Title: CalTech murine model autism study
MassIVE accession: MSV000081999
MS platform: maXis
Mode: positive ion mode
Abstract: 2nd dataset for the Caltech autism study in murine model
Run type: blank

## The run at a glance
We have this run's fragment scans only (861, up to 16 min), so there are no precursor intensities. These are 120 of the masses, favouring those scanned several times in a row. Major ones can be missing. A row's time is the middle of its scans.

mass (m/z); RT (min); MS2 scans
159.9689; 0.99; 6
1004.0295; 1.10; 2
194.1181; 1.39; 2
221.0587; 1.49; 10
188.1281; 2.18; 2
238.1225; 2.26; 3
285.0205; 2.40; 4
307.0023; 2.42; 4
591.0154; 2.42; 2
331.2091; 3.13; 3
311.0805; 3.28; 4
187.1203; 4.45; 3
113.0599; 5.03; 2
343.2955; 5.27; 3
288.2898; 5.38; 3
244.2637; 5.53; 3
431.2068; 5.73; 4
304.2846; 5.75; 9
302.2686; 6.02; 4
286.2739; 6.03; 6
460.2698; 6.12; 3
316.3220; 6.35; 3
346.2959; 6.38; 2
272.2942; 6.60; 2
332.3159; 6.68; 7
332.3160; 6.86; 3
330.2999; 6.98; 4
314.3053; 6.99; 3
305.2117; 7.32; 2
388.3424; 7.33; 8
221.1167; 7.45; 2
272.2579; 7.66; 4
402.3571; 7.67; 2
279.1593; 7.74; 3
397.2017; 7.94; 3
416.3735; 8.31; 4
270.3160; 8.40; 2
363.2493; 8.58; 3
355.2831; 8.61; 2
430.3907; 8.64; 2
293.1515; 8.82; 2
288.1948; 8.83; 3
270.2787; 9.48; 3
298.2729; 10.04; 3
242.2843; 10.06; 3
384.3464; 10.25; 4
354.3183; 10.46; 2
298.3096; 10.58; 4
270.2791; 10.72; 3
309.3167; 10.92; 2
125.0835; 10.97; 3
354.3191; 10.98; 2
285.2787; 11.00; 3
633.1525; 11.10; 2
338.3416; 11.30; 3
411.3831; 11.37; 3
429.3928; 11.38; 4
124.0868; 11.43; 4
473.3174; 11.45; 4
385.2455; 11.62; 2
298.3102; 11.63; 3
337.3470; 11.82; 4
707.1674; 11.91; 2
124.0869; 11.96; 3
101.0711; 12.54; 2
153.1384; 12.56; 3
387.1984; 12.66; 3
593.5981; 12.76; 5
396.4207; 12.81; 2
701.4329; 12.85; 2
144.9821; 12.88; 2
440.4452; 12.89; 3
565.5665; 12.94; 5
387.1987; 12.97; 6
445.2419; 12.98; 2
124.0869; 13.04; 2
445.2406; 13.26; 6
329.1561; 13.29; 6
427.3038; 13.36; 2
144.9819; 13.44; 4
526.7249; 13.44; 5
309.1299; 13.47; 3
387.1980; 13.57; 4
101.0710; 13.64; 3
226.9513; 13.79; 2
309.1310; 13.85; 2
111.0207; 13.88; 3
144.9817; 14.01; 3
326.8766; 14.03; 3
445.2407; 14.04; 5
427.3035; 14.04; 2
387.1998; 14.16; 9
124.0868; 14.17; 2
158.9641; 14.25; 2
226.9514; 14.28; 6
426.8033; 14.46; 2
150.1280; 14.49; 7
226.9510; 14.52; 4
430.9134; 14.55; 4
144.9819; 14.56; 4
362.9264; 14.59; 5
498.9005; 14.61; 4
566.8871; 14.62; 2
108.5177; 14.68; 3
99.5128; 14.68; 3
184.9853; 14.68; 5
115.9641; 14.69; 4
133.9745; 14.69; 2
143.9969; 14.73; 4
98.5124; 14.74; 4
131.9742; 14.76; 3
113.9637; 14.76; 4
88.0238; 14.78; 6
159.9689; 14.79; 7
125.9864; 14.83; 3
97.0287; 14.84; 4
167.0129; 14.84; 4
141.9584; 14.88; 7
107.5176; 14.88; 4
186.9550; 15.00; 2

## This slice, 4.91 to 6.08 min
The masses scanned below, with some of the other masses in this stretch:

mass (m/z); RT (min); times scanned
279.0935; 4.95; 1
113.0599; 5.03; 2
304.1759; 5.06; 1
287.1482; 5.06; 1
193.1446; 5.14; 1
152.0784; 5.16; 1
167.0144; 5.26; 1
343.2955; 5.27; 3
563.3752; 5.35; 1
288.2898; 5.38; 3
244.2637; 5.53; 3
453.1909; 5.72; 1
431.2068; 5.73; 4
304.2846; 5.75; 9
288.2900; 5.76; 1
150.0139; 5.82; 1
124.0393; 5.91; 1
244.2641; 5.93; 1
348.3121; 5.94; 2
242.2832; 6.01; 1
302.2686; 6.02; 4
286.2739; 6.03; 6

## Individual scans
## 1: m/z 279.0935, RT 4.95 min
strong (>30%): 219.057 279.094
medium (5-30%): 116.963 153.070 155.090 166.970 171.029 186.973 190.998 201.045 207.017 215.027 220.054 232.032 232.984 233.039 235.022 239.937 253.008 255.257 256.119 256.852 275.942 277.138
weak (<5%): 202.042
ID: Best ion formula, uncertain: C18H16OP+. This scan alone may not settle the call. Much of the strong signal is not assigned to this ion.

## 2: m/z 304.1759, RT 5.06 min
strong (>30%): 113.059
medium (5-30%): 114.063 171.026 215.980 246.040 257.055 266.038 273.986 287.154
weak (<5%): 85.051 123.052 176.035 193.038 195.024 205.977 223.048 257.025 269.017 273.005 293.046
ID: Best ion formula, uncertain: C14H26NO6+. This scan alone may not settle the call.
Possible structures for C14H22O6 [M+NH4]+ (probability):
C=C(C)C(=O)OCCOCCOCCOC(=O)C(=C)C: 25%
something else: 75%
Peak formulas, by exact mass:
113.059: C6H9O2+

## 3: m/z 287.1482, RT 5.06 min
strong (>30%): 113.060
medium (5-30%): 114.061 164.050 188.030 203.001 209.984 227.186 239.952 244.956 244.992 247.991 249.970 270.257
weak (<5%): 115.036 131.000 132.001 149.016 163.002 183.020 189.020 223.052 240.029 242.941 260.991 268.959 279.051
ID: Tentatively C=C(C)C(=O)OCCOCCOCCOC(=O)C(=C)C (C14H22O6, [M+H]+). This scan alone may not settle the call.
Possible structures for C14H22O6 [M+H]+ (probability):
C=C(C)C(=O)OCCOCCOCCOC(=O)C(=C)C: 60%
something else: 40%
Peak formulas, by exact mass:
113.060: C6H9O2+

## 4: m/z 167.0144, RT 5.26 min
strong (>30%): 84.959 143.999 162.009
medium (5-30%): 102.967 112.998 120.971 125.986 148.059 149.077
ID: Likely manganese adduct ion: MnC6H10NO+.

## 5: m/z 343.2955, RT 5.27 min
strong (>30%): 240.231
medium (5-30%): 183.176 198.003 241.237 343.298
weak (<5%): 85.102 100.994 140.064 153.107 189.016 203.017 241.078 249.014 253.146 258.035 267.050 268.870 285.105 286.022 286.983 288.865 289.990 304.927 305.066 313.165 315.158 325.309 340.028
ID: Best ion formula, uncertain: C19H39N2O3+. This scan alone may not settle the call.
Peak formulas, by exact mass:
240.231: C15H30NO+
343.298: C19H39N2O3+ (precursor)

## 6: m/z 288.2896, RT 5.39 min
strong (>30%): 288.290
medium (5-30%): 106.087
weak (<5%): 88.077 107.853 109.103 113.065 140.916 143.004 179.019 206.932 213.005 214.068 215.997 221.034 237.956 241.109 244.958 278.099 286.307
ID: Ion formula C17H38NO2+; adduct and structure open.

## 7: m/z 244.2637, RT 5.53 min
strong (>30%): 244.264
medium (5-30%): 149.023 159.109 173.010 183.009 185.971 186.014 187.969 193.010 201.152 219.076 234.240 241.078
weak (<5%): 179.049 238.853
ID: Best ion formula, uncertain: C15H34NO+. This scan alone may not settle the call.

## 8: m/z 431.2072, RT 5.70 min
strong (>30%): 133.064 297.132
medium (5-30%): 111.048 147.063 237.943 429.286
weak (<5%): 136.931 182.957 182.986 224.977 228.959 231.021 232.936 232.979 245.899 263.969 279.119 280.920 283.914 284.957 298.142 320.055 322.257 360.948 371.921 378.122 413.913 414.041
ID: Best ion formula, uncertain: C24H31O7+. This scan alone may not settle the call.
Peak formulas, by exact mass:
133.064: C9H9O+
297.132: C15H21O6+

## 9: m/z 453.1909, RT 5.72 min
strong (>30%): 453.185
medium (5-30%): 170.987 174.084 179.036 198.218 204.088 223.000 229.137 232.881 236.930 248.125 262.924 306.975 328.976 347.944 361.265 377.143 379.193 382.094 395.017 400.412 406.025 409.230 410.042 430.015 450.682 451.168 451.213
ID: Best ion formula, uncertain: C24H30NaO7+. Another ion of the same compound would help confirm this.

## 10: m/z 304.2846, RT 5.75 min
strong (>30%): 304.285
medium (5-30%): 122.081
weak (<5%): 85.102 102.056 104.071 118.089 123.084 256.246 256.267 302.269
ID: Best ion formula, uncertain: C17H38NO3+.
Possible structures for C17H37NO3 [M+H]+ (probability):
N,N-bis(2-hydroxyethyl)tridecan-1-amine oxide, CCCCCCCCCCCCC[N+]([O-])(CCO)CCO: 45%
something else: 55%
Peak formulas, by exact mass:
85.102: C6H13+
102.056: C4H8NO2+
104.071: C4H10NO2+
122.081: C4H12NO3+
304.285: C17H38NO3+ (precursor)

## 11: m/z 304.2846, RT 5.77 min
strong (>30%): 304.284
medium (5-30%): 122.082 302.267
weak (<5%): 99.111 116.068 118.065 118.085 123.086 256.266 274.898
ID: Ion C17H38NO3+, likely [M+H]+ of C17H37NO3; structure open.
Possible structures for C17H37NO3 [M+H]+ (probability):
N,N-bis(2-hydroxyethyl)tridecan-1-amine oxide, CCCCCCCCCCCCC[N+]([O-])(CCO)CCO: 50%
something else: 50%
Peak formulas, by exact mass:
118.085: C5H12NO2+
122.082: C4H12NO3+
304.284: C17H38NO3+ (precursor)

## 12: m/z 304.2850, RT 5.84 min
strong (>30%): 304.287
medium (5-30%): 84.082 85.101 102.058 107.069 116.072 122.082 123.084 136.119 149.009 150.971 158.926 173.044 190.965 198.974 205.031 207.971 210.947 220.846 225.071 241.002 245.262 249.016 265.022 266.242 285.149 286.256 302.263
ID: Unknown.

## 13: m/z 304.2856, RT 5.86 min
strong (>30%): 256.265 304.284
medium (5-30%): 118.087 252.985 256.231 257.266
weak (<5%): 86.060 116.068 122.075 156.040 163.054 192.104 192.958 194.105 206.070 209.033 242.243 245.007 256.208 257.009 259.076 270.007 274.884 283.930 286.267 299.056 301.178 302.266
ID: Best ion formula, uncertain: C17H38NO3+.

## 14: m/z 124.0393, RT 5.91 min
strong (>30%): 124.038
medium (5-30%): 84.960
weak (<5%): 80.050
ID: Ion C6H6NO2+, likely [M+H]+ of C6H5NO2; structure open.

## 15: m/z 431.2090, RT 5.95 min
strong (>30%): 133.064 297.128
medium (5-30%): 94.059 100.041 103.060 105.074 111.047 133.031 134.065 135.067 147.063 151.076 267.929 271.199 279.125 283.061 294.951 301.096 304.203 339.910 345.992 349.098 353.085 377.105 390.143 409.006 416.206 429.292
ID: Best ion formula, uncertain: C24H31O7+. This scan alone may not settle the call.
Peak formulas, by exact mass:
133.064: C9H9O+
151.076: C9H11O2+
297.128: C22H17O+

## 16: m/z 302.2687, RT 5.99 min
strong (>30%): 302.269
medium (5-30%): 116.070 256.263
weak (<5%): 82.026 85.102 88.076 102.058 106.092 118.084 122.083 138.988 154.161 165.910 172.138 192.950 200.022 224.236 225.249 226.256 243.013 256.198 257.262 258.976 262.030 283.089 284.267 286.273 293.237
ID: Best ion formula, uncertain: C17H36NO3+.
Peak formulas, by exact mass:
85.102: C6H13+
88.076: C4H10NO+
116.070: C5H10NO2+
224.236: C15H30N+ loss of C2H6O3
256.263: C16H34NO+ loss of CH2O2
302.269: C17H36NO3+ (precursor)

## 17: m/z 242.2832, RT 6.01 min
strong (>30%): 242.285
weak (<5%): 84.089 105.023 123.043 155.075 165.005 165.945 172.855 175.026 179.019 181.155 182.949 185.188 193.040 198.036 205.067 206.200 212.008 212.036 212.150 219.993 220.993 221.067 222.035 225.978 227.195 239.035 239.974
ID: Best ion formula, uncertain: C16H36N+.

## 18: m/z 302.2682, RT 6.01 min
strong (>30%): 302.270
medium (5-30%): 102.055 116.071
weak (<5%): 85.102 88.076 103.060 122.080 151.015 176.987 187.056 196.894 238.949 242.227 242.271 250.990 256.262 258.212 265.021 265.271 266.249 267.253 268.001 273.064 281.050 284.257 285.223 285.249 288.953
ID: Ion formula C17H36NO3+; adduct and structure open.
Peak formulas, by exact mass:
85.102: C6H13+
88.076: C4H10NO+
102.055: C4H8NO2+
116.071: C5H10NO2+
122.080: C4H12NO3+
256.262: C16H34NO+ loss of CH2O2
266.249: C17H32NO+ loss of 2 H2O
284.257: C17H34NO2+ loss of H2O
302.270: C17H36NO3+ (precursor)

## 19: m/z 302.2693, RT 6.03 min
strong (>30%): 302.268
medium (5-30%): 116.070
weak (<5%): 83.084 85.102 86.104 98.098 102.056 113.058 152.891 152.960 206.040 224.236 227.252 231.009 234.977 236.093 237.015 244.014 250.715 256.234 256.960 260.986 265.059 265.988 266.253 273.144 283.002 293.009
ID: Best ion formula, uncertain: C17H36NO3+.
Peak formulas, by exact mass:
83.084: C6H11+
85.102: C6H13+
102.056: C4H8NO2+
113.058: C6H9O2+
116.070: C5H10NO2+
224.236: C15H30N+ loss of C2H6O3
302.268: C17H36NO3+ (precursor)

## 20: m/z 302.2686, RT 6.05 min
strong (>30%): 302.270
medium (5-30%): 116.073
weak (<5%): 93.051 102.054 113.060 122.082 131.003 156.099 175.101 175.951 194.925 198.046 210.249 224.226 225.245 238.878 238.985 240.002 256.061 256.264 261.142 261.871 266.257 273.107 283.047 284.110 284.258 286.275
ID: Best ion formula, uncertain: C17H36NO3+.

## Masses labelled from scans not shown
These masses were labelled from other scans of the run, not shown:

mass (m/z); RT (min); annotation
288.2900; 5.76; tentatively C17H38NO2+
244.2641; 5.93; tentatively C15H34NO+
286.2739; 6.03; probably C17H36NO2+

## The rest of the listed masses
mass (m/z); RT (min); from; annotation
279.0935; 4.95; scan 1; tentatively C18H16OP+ (the spectrum may be mixed)
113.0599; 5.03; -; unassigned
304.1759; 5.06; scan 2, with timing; probably [M+NH4]+ of the molecule that gives 287.1482 (tentatively C=C(C)C(=O)OCCOCCOCCOC(=O)C(=C)C), usually a lab contaminant
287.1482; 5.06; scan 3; tentatively C=C(C)C(=O)OCCOCCOCCOC(=O)C(=C)C, C14H22O6 [M+H]+, usually a lab contaminant
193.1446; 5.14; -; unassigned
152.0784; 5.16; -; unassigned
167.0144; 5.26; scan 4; probably a manganese adduct ion
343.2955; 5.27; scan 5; tentatively C19H39N2O3+
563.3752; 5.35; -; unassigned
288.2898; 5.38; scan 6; probably C17H38NO2+
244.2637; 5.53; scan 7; tentatively C15H34NO+
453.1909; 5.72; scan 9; tentatively C24H30NaO7+
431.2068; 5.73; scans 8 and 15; tentatively C24H31O7+
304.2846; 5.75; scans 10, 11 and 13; probably C17H37NO3 [M+H]+
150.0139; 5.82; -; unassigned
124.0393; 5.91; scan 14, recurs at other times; probably C6H5NO2 [M+H]+ (perhaps background, or a peak's tail)
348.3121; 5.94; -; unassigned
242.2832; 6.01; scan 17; tentatively C16H36N+
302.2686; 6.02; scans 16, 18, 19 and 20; tentatively C17H36NO3+

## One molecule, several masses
- At 5.06 min, 2 masses probably come from one molecule, tentatively C=C(C)C(=O)OCCOCCOCCOC(=O)C(=C)C (C14H22O6), usually a lab contaminant: 287.1482 [M+H]+ and 304.1759 [M+NH4]+.